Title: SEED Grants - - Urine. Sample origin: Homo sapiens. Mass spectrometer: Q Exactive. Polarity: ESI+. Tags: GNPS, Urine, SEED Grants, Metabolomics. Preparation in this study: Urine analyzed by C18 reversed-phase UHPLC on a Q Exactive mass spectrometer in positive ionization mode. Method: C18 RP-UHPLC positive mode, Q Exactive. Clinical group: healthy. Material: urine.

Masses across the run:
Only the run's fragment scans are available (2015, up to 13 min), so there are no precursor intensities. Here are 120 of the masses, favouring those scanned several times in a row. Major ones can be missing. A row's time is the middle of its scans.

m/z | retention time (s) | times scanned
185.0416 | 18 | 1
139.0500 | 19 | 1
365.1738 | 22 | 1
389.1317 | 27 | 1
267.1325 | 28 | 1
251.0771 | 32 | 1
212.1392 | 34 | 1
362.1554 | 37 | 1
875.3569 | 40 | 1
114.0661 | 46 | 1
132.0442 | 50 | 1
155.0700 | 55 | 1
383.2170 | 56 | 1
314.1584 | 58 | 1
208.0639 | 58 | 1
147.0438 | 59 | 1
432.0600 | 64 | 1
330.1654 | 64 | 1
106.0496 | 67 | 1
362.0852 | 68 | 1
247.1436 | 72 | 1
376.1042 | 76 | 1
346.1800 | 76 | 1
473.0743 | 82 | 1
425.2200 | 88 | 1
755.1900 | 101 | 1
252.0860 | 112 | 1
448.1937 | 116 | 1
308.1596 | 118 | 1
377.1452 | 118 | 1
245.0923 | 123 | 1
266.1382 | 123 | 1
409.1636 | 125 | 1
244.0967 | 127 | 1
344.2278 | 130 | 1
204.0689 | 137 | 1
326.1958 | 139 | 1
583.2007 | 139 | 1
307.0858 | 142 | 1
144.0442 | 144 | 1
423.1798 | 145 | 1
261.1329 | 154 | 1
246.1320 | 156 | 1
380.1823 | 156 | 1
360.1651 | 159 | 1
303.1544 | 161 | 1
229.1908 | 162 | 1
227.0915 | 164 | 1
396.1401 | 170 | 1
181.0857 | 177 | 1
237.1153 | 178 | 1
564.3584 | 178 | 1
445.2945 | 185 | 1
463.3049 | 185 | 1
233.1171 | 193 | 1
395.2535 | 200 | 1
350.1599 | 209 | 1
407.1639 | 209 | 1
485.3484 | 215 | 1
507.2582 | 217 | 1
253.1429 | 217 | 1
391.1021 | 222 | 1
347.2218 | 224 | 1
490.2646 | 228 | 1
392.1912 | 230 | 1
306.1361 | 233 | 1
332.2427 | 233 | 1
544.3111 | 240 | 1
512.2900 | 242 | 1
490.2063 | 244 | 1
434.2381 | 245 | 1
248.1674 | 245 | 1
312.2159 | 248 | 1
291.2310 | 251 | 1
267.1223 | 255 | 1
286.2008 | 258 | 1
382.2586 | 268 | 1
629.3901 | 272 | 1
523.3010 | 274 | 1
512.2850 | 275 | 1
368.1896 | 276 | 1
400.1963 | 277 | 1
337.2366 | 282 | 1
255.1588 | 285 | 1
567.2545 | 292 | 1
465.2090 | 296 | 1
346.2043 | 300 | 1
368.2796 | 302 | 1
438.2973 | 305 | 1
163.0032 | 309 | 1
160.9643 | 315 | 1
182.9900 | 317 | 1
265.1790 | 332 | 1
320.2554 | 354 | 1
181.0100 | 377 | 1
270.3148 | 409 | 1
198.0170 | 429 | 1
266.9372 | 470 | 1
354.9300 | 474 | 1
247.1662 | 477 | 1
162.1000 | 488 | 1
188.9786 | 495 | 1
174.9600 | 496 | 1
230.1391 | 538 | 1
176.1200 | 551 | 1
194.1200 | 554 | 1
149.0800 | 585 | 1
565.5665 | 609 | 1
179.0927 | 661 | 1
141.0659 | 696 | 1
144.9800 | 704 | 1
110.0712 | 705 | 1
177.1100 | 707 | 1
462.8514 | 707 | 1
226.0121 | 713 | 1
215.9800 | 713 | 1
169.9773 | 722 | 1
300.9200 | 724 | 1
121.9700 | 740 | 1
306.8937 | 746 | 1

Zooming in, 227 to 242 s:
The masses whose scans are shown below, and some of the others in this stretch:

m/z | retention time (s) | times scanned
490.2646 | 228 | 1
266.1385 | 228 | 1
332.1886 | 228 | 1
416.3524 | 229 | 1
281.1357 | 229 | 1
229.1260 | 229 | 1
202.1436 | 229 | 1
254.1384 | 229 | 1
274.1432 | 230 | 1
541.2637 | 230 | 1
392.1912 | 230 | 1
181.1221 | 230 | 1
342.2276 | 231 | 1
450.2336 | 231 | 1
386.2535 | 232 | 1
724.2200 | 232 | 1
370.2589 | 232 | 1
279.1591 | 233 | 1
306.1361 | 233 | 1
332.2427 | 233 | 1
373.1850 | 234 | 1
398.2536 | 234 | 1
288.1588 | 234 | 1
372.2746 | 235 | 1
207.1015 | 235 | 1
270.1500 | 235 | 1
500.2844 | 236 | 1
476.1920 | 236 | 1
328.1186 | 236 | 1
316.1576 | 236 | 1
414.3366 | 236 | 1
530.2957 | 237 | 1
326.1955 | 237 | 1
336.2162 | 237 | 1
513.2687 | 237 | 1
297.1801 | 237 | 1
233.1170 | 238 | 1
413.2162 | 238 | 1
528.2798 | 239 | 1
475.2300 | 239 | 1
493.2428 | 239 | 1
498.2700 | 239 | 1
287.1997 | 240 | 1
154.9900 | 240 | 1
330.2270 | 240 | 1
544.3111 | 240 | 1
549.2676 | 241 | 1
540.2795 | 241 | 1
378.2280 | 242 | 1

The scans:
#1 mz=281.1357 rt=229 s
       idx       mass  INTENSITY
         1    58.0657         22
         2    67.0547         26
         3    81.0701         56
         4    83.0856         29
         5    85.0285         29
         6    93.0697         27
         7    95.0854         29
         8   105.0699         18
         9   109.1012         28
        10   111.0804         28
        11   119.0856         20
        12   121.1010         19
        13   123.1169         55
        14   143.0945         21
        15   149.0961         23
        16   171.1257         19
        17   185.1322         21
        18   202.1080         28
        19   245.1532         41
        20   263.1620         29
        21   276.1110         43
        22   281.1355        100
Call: Ion formula probably C13H22NaO5+. This ion alone may not settle the call. Estimated probability 0.79.
Peak formulas, by exact mass:
- 67.0547 = C5H7+
- 81.0701 = C6H9+
- 83.0856 = C6H11+
- 85.0285 = C4H5O2+
- 93.0697 = C7H9+
- 95.0854 = C7H11+
- 105.0699 = C8H9+
- 109.1012 = C8H13+
- 111.0804 = C7H11O+
- 119.0856 = C9H11+
- 121.1010 = C9H13+
- 123.1169 = C9H15+
- 149.0961 = C10H13O+
- 281.1355 = C13H22NaO5+ (precursor)

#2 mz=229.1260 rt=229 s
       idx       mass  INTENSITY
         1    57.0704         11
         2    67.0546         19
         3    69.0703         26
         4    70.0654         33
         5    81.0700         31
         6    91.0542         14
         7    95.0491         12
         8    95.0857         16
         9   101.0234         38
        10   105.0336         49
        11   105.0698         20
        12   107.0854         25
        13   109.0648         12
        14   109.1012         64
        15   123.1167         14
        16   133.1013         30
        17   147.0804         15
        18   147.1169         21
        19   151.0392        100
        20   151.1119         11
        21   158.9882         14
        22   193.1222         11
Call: Small ions: 151.1119 C10H15O+, 123.1167 C9H15+, 109.1012 C8H13+, 109.0648 C7H9O+, 107.0854 C8H11+, 95.0857 C7H11+, 95.0491 C6H7O+, 81.0700 C6H9+, 70.0654 C4H8N+, 69.0703 C5H9+, 67.0546 C5H7+, 57.0704 C4H9+. Possible markers: 70.0654 (proline immonium). No formula scored well. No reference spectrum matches.

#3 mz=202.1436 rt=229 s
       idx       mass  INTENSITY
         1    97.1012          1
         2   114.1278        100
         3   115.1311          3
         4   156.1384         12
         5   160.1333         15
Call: [M+H]+ of C10H19NO3, probably N-Acetylaminooctanoic acid, CCCCCCC(NC(C)=O)C(=O)O. Estimated probability 0.73. Likely class: Carboxylic acids and derivatives.
Peak formulas, by exact mass:
- 114.1278 = C7H16N+
- 156.1384 = C9H18NO+
- 160.1333 = C8H18NO2+
Structure candidates for C10H19NO3 [M+H]+, most likely first:
- N-Acetylaminooctanoic acid, CCCCCCC(NC(C)=O)C(=O)O, p=0.73
- not listed, p=0.27

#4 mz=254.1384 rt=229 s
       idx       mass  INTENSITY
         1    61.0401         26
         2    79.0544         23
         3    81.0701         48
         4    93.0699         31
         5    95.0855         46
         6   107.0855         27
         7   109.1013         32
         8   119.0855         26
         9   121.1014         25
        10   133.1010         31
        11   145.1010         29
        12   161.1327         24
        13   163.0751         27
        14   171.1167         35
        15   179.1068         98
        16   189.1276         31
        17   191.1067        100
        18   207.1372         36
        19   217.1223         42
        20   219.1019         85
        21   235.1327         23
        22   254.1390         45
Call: Ion formula probably C13H20NO4+. Estimated probability 0.61.
Peak formulas, by exact mass:
- 79.0544 = C6H7+
- 81.0701 = C6H9+
- 93.0699 = C7H9+
- 95.0855 = C7H11+
- 107.0855 = C8H11+
- 109.1013 = C8H13+
- 119.0855 = C9H11+
- 121.1014 = C9H13+
- 133.1010 = C10H13+
- 145.1010 = C11H13+
- 161.1327 = C12H17+
- 163.0751 = C10H11O2+
- 179.1068 = C11H15O2+
- 191.1067 = C12H15O2+
- 219.1019 = C13H15O3+
- 254.1390 = C13H20NO4+ (precursor)

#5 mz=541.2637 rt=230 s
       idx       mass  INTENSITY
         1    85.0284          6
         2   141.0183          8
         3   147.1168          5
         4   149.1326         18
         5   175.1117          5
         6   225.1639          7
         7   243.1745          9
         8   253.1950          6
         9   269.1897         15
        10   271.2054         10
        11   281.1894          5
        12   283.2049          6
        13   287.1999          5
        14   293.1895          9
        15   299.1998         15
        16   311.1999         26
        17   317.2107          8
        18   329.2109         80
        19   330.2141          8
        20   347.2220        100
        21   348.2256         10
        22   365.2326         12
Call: Tentatively CC12CCC(OC3OC(C(=O)O)C(O)C(O)C3O)CC1CCC1C2C(=O)CC2(C)C1CCC2(O)C(=O)CO or a related isomer (C27H40O11, [M+H]+). Estimated probability 0.52. Likely class: Steroids and steroid derivatives.
Peak formulas, by exact mass:
- 85.0284 = C4H5O2+
- 141.0183 = C6H5O4+
- 147.1168 = C11H15+
- 149.1326 = C11H17+
- 175.1117 = C12H15O+
- 225.1639 = C17H21+
- 243.1745 = C17H23O+
- 253.1950 = C19H25+
- 269.1897 = C19H25O+
- 271.2054 = C19H27O+
- 281.1894 = C20H25O+
- 283.2049 = C20H27O+
- 287.1999 = C19H27O2+
- 293.1895 = C21H25O+
- 299.1998 = C20H27O2+
- 311.1999 = C21H27O2+
- 317.2107 = C20H29O3+
- 329.2109 = C21H29O3+
- 347.2220 = C21H31O4+
- 365.2326 = C21H33O5+
Structure candidates for C27H40O11 [M+H]+, most likely first:
- CC12CCC(OC3OC(C(=O)O)C(O)C(O)C3O)CC1CCC1C2C(=O)CC2(C)C1CCC2(O)C(=O)CO, p=0.33
- CC12CCC(O)CC1CCC1C2C(=O)CC2(C)C1CCC2(O)C(=O)COC1OC(C(=O)O)C(O)C(O)C1O, p=0.23
- not listed, p=0.44

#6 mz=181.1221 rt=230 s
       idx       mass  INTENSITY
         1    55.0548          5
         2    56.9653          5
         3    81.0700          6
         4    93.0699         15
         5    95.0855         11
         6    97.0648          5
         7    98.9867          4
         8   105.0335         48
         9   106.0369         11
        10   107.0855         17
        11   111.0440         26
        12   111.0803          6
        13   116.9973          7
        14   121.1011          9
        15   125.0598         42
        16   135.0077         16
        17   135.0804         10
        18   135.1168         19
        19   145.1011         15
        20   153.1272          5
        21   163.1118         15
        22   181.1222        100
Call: Ion C11H17O2+, likely [M+H]+ of C11H16O2; structure open. Estimated probability 0.80.
Peak formulas, by exact mass:
- 55.0548 = C4H7+
- 81.0700 = C6H9+
- 93.0699 = C7H9+
- 95.0855 = C7H11+
- 97.0648 = C6H9O+
- 107.0855 = C8H11+
- 111.0440 = C6H7O2+
- 111.0803 = C7H11O+
- 121.1011 = C9H13+
- 125.0598 = C7H9O2+
- 135.0804 = C9H11O+
- 135.1168 = C10H15+
- 145.1011 = C11H13+
- 153.1272 = C10H17O+
- 163.1118 = C11H15O+
- 181.1222 = C11H17O2+ (precursor)

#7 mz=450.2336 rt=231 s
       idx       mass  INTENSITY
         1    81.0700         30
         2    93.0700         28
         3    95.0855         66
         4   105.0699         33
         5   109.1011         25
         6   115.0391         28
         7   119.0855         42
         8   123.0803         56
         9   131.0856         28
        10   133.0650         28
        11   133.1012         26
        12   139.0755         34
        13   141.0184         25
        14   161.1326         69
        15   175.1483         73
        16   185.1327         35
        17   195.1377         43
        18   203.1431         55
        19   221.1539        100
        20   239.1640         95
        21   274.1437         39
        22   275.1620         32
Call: Ion formula probably C20H36NO10+. Estimated probability 0.51.
Peak formulas, by exact mass:
- 81.0700 = C6H9+
- 93.0700 = C7H9+
- 95.0855 = C7H11+
- 105.0699 = C8H9+
- 109.1011 = C8H13+
- 115.0391 = C5H7O3+
- 119.0855 = C9H11+
- 123.0803 = C8H11O+
- 131.0856 = C10H11+
- 133.0650 = C9H9O+
- 133.1012 = C10H13+
- 139.0755 = C8H11O2+
- 141.0184 = C6H5O4+
- 161.1326 = C12H17+
- 175.1483 = C13H19+
- 185.1327 = C14H17+
- 195.1377 = C12H19O2+
- 203.1431 = C14H19O+
- 221.1539 = C14H21O2+
- 239.1640 = C14H23O3+

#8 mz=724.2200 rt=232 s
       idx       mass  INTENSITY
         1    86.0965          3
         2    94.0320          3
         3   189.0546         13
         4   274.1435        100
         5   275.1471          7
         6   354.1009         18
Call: Ion C32H42N3O12S2+, likely [2M+NH4]+ of C16H19NO6S; structure open. This ion alone may not settle the call. Estimated probability 0.89.
Peak formulas, by exact mass:
- 189.0546 = C11H9O3+
- 274.1435 = C16H20NO3+

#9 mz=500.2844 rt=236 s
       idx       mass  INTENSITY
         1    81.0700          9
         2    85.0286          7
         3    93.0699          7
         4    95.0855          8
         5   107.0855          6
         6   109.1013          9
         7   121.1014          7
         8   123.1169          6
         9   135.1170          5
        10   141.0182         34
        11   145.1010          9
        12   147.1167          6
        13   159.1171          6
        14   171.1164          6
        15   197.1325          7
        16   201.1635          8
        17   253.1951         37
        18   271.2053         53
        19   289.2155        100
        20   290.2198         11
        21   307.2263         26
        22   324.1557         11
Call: Tentatively 11-beta-hydroxyandrosterone-3-glucuronide, CC12CC(O)C3C(CCC4CC(OC5OC(C(=O)O)C(O)C(O)C5O)CCC43C)C1CCC2=O or a related isomer (C25H38O9, [M+NH4]+). Estimated probability 0.51. Likely class: Steroids and steroid derivatives.
Peak formulas, by exact mass:
- 81.0700 = C6H9+
- 85.0286 = C4H5O2+
- 93.0699 = C7H9+
- 95.0855 = C7H11+
- 107.0855 = C8H11+
- 109.1013 = C8H13+
- 121.1014 = C9H13+
- 123.1169 = C9H15+
- 135.1170 = C10H15+
- 141.0182 = C6H5O4+
- 145.1010 = C11H13+
- 147.1167 = C11H15+
- 159.1171 = C12H15+
- 171.1164 = C13H15+
- 197.1325 = C15H17+
- 201.1635 = C15H21+
- 253.1951 = C19H25+
- 271.2053 = C19H27O+
- 289.2155 = C19H29O2+
- 307.2263 = C19H31O3+
- 324.1557 = C17H24O6+•
Structure candidates for C25H38O9 [M+NH4]+, most likely first:
- 11-beta-hydroxyandrosterone-3-glucuronide, CC12CC(O)C3C(CCC4CC(OC5OC(C(=O)O)C(O)C(O)C5O)CCC43C)C1CCC2=O, p=0.41
- CC12CCC3C(CCC4CC(OC5OC(C(=O)O)C(O)C(O)C5O)CC(O)C43C)C1CCC2=O, p=0.07
- not listed, p=0.52

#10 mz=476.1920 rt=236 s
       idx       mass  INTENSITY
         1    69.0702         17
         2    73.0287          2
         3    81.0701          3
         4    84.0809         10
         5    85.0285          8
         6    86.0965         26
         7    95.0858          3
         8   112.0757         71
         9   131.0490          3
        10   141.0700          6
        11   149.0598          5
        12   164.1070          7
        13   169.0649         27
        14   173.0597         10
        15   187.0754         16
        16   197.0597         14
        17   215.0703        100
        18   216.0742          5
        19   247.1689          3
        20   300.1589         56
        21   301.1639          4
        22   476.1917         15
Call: Ion C24H30NO9+, likely [M+H]+ of C24H29NO9; structure open. Estimated probability 0.84.
Peak formulas, by exact mass:
- 69.0702 = C5H9+
- 84.0809 = C5H10N+
- 85.0285 = C4H5O2+
- 86.0965 = C5H12N+
- 112.0757 = C6H10NO+
- 141.0700 = C11H9+
- 149.0598 = C9H9O2+
- 164.1070 = C10H14NO+
- 169.0649 = C12H9O+
- 173.0597 = C11H9O2+
- 187.0754 = C12H11O2+
- 197.0597 = C13H9O2+
- 215.0703 = C13H11O3+
- 300.1589 = C18H22NO3+
- 476.1917 = C24H30NO9+ (precursor)

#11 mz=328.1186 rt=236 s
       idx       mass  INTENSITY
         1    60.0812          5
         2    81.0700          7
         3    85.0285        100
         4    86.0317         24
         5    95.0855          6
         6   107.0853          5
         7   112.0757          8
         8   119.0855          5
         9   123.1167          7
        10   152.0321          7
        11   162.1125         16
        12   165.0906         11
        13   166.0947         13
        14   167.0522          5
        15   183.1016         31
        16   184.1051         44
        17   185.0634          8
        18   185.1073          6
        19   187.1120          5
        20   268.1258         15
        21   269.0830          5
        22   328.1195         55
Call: Ion C13H23NNaO5S+, likely [M+Na]+ of C13H23NO5S; structure open. Estimated probability 0.88. Likely class: Carboxylic acids and derivatives. This ion alone may not settle the call.
Peak formulas, by exact mass:
- 60.0812 = C3H10N+
- 81.0700 = C6H9+
- 85.0285 = C4H5O2+
- 95.0855 = C7H11+
- 107.0853 = C8H11+
- 112.0757 = C6H10NO+
- 119.0855 = C9H11+
- 123.1167 = C9H15+
- 152.0321 = C5H7NNaO3+
- 162.1125 = C7H16NO3+
- 165.0906 = C10H13O2+
- 167.0522 = C9H11OS+
- 183.1016 = C10H15O3+
- 185.0634 = C9H13O2S+
- 328.1195 = C13H23NNaO5S+ (precursor)

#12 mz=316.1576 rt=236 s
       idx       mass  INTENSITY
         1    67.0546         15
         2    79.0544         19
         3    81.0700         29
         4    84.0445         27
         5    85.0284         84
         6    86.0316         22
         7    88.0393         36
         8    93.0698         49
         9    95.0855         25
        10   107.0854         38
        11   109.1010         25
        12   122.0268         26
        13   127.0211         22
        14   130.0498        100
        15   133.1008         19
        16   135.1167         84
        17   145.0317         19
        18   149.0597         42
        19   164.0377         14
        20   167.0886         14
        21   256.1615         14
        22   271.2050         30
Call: Ion formula probably C15H26NO4S+. This scan alone may not settle the call. Estimated probability 0.90.
Peak formulas, by exact mass:
- 67.0546 = C5H7+
- 79.0544 = C6H7+
- 81.0700 = C6H9+
- 84.0445 = C4H6NO+
- 85.0284 = C4H5O2+
- 88.0393 = C3H6NO2+
- 93.0698 = C7H9+
- 95.0855 = C7H11+
- 107.0854 = C8H11+
- 109.1010 = C8H13+
- 122.0268 = C3H8NO2S+
- 127.0211 = C6H7OS+
- 130.0498 = C5H8NO3+
- 133.1008 = C10H13+
- 135.1167 = C10H15+
- 145.0317 = C6H9O2S+
- 149.0597 = C9H9O2+
- 164.0377 = C5H10NO3S+
- 167.0886 = C10H15S+

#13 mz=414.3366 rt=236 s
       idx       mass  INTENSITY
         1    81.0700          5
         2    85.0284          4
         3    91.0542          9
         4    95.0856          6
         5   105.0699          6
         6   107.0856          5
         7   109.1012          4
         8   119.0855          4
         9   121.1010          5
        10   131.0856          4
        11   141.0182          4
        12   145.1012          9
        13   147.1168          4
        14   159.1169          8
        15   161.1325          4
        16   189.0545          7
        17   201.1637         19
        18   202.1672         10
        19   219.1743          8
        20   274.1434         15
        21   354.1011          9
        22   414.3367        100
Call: Small ions: 161.1325 C12H17+, 159.1169 C12H15+, 147.1168 C11H15+, 145.1012 C11H13+, 131.0856 C10H11+, 121.1010 C9H13+, 119.0855 C9H11+, 109.1012 C8H13+, 107.0856 C8H11+, 105.0699 C8H9+, 95.0856 C7H11+, 91.0542 C7H7+, 85.0284 C4H5O2+, 81.0700 C6H9+. Possible markers: 91.0542 (benzyl or tropylium). No formula scored well. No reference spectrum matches.

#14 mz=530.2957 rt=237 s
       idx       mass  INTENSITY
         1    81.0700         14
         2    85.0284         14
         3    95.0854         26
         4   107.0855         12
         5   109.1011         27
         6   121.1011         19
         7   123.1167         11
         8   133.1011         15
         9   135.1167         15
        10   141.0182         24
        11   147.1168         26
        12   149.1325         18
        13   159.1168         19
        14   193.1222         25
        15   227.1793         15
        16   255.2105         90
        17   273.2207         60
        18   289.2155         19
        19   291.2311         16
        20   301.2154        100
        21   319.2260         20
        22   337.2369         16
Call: Ion C26H44NO10+, likely [M+NH4]+ of C26H40O10; structure open. This scan alone may not settle the call. Estimated probability 0.88.
Peak formulas, by exact mass:
- 81.0700 = C6H9+
- 85.0284 = C4H5O2+
- 95.0854 = C7H11+
- 107.0855 = C8H11+
- 109.1011 = C8H13+
- 121.1011 = C9H13+
- 123.1167 = C9H15+
- 133.1011 = C10H13+
- 135.1167 = C10H15+
- 141.0182 = C6H5O4+
- 147.1168 = C11H15+
- 149.1325 = C11H17+
- 159.1168 = C12H15+
- 193.1222 = C12H17O2+
- 227.1793 = C17H23+
- 255.2105 = C19H27+
- 273.2207 = C19H29O+
- 289.2155 = C19H29O2+
- 291.2311 = C19H31O2+
- 301.2154 = C20H29O2+
- 319.2260 = C20H31O3+
- 337.2369 = C20H33O4+

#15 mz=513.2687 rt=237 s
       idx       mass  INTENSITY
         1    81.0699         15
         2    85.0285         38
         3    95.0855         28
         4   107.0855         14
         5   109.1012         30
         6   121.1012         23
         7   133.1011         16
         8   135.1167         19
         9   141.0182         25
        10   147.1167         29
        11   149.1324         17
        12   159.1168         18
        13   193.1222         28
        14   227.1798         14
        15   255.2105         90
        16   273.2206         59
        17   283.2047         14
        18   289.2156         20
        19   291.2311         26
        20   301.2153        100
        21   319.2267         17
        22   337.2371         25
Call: Elutes with scan 14, and together they fit one molecule, C26H40O10, as [M+NH4]+ there and [M+H]+ here. So this ion is probably C26H41O10+.
Peak formulas, by exact mass:
- 81.0699 = C6H9+
- 85.0285 = C4H5O2+
- 95.0855 = C7H11+
- 107.0855 = C8H11+
- 109.1012 = C8H13+
- 121.1012 = C9H13+
- 133.1011 = C10H13+
- 135.1167 = C10H15+
- 141.0182 = C6H5O4+
- 147.1167 = C11H15+
- 149.1324 = C11H17+
- 159.1168 = C12H15+
- 193.1222 = C12H17O2+
- 227.1798 = C17H23+
- 255.2105 = C19H27+
- 273.2206 = C19H29O+
- 283.2047 = C20H27O+
- 289.2156 = C19H29O2+
- 291.2311 = C19H31O2+
- 301.2153 = C20H29O2+
- 319.2267 = C20H31O3+
- 337.2371 = C20H33O4+

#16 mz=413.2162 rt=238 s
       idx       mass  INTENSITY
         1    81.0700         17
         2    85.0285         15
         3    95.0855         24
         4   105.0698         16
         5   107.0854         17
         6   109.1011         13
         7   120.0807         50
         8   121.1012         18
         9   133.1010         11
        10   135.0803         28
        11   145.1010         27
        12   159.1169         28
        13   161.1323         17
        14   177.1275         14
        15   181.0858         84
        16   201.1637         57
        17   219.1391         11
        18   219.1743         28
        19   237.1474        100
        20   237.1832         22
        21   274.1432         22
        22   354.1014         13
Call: Precursor loses C6H8O6 to 237.1832. Small ions: 161.1323 C12H17+, 159.1169 C12H15+, 145.1010 C11H13+, 135.0803 C9H11O+, 133.1010 C10H13+, 121.1012 C9H13+, 120.0807 C8H10N+, 109.1011 C8H13+, 107.0854 C8H11+, 105.0698 C8H9+, 95.0855 C7H11+, 85.0285 C4H5O2+, 81.0700 C6H9+. Possible markers: 120.0807 (phenylalanine immonium). No formula scored well. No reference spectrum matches.

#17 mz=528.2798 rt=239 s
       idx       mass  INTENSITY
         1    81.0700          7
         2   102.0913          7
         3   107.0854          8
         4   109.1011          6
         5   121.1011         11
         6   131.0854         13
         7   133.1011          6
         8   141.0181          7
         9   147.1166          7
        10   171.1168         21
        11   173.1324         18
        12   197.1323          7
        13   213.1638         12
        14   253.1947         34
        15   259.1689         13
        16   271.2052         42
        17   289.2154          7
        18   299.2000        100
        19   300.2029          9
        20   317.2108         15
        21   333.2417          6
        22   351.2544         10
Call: Ion C26H42NO10+, likely [M+NH4]+ of C26H38O10; structure open. Estimated probability 0.72.
Peak formulas, by exact mass:
- 81.0700 = C6H9+
- 107.0854 = C8H11+
- 109.1011 = C8H13+
- 121.1011 = C9H13+
- 131.0854 = C10H11+
- 133.1011 = C10H13+
- 141.0181 = C6H5O4+
- 147.1166 = C11H15+
- 171.1168 = C13H15+
- 173.1324 = C13H17+
- 197.1323 = C15H17+
- 213.1638 = C16H21+
- 253.1947 = C19H25+
- 259.1689 = C17H23O2+
- 271.2052 = C19H27O+
- 289.2154 = C19H29O2+
- 299.2000 = C20H27O2+
- 317.2108 = C20H29O3+
- 333.2417 = C21H33O3+
- 351.2544 = C21H35O4+

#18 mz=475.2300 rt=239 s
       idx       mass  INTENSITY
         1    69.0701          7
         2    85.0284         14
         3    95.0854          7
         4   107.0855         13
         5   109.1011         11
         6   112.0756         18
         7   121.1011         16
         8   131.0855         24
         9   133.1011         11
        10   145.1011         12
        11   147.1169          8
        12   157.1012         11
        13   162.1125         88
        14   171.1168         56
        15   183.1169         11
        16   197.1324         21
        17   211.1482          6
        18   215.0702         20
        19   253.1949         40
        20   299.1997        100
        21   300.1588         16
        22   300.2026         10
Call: Precursor loses C6H8O6 to 299.1997. Small ions: 171.1168 C13H15+, 162.1125 C7H16NO3+, 157.1012 C12H13+, 147.1169 C11H15+, 145.1011 C11H13+, 133.1011 C10H13+, 131.0855 C10H11+, 121.1011 C9H13+, 112.0756 C6H10NO+, 109.1011 C8H13+, 107.0855 C8H11+, 95.0854 C7H11+, 85.0284 C4H5O2+, 69.0701 C5H9+. No formula scored well. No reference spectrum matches.

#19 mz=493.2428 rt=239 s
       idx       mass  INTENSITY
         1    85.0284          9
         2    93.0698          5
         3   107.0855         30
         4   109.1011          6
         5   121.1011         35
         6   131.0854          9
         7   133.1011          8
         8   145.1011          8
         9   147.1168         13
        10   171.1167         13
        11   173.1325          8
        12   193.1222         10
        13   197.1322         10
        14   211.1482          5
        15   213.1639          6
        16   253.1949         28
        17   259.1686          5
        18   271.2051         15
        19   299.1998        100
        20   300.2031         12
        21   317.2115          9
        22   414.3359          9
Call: Comes out with scan 17, and together they fit one molecule, C26H38O10, as [M+NH4]+ there and [M+H-H2O]+ here. The ion is then C26H37O9+.
Peak formulas, by exact mass:
- 85.0284 = C4H5O2+
- 93.0698 = C7H9+
- 107.0855 = C8H11+
- 109.1011 = C8H13+
- 121.1011 = C9H13+
- 131.0854 = C10H11+
- 133.1011 = C10H13+
- 145.1011 = C11H13+
- 147.1168 = C11H15+
- 171.1167 = C13H15+
- 173.1325 = C13H17+
- 193.1222 = C12H17O2+
- 197.1322 = C15H17+
- 211.1482 = C16H19+
- 213.1639 = C16H21+
- 253.1949 = C19H25+
- 259.1686 = C17H23O2+
- 271.2051 = C19H27O+
- 299.1998 = C20H27O2+
- 317.2115 = C20H29O3+

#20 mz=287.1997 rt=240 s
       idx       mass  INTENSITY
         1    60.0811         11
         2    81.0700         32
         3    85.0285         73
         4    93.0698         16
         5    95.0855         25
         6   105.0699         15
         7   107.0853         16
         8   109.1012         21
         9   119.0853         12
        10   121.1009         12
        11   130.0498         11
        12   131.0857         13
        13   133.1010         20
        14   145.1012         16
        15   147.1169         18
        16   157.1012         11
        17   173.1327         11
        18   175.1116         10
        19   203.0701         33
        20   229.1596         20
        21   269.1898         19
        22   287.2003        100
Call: Ion formula probably C19H27O2+. Estimated probability 0.80.
Peak formulas, by exact mass:
- 81.0700 = C6H9+
- 85.0285 = C4H5O2+
- 93.0698 = C7H9+
- 95.0855 = C7H11+
- 105.0699 = C8H9+
- 107.0853 = C8H11+
- 109.1012 = C8H13+
- 119.0853 = C9H11+
- 121.1009 = C9H13+
- 131.0857 = C10H11+
- 133.1010 = C10H13+
- 145.1012 = C11H13+
- 147.1169 = C11H15+
- 157.1012 = C12H13+
- 173.1327 = C13H17+
- 175.1116 = C12H15O+
- 229.1596 = C16H21O+
- 269.1898 = C19H25O+
- 287.2003 = C19H27O2+ (precursor)

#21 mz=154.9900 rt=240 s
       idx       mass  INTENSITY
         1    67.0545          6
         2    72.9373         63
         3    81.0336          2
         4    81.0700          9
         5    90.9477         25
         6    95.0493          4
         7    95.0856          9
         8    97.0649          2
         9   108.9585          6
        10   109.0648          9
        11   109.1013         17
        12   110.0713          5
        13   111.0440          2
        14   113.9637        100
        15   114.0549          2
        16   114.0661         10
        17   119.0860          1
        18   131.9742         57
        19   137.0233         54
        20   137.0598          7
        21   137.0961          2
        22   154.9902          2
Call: Reads as iron adduct ion (FeC4H7N2O+). Estimated probability 0.93.

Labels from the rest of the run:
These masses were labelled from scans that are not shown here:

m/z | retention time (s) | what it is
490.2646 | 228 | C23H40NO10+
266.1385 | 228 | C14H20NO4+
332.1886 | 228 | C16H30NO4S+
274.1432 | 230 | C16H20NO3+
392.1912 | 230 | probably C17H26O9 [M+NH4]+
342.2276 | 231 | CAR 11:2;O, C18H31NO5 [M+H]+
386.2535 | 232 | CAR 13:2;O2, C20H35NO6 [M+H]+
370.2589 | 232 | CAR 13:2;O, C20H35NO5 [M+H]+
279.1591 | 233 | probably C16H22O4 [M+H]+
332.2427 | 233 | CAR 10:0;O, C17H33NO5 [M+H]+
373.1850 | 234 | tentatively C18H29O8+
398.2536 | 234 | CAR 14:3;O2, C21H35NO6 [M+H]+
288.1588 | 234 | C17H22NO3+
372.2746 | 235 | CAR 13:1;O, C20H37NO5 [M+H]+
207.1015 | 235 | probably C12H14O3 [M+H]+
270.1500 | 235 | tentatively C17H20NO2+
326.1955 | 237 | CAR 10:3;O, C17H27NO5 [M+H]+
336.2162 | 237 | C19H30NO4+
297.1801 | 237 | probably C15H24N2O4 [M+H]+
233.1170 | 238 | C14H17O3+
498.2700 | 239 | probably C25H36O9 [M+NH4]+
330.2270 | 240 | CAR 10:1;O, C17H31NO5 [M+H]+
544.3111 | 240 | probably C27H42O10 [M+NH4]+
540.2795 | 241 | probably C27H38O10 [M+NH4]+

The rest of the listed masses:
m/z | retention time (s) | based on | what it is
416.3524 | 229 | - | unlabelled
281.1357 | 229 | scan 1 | tentatively C13H22NaO5+
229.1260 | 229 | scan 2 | unlabelled
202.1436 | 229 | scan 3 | likely N-Acetylaminooctanoic acid, C10H19NO3 [M+H]+
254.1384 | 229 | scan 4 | tentatively C13H20NO4+
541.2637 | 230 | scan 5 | tentatively CC12CCC(OC3OC(C(=O)O)C(O)C(O)C3O)CC1CCC1C2C(=O)CC2(C)C1CCC2(O)C(=O)CO or an isomer, C27H40O11 [M+H]+
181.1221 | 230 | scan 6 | probably C11H16O2 [M+H]+
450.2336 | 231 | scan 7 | tentatively C20H36NO10+
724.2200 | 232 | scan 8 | probably C16H19NO6S [2M+NH4]+
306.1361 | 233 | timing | probably [M+H]+ of the molecule that gives 328.1186 (C13H23NO5S)
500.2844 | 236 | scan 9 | tentatively 11-beta-hydroxyandrosterone-3-glucuronide or an isomer, C25H38O9 [M+NH4]+
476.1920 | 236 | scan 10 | probably C24H29NO9 [M+H]+
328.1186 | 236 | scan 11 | probably C13H23NO5S [M+Na]+
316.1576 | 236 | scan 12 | tentatively C15H26NO4S+
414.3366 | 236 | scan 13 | unlabelled
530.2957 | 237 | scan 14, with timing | probably [M+NH4]+ of the molecule that gives 513.2687 (C26H40O10)
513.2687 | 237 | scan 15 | probably C26H40O10 [M+H]+
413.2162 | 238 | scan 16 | unlabelled
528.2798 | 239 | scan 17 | probably C26H38O10 [M+NH4]+
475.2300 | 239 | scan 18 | unlabelled
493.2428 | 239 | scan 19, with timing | probably [M+H-H2O]+ of the molecule that gives 528.2798 (C26H38O10)
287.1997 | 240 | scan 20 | tentatively C19H27O2+
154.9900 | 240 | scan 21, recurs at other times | probably an iron adduct ion (perhaps background, or a peak's tail)
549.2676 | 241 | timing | probably [M+Na]+ of the molecule that gives 544.3111 (C27H42O10)
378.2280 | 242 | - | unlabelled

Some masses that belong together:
- At 236 s, 2 masses probably come from one molecule, C13H23NO5S: 328.1186 [M+Na]+ and 306.1361 [M+H]+.
- At 237 s, 2 masses probably come from one molecule, C26H40O10: 513.2687 [M+H]+ and 530.2957 [M+NH4]+.
- At 239 s, 2 masses probably come from one molecule, C26H38O10: 528.2798 [M+NH4]+ and 493.2428 [M+H-H2O]+.
- At 240 s, 2 masses probably come from one molecule, C27H42O10: 544.3111 [M+NH4]+ and 549.2676 [M+Na]+.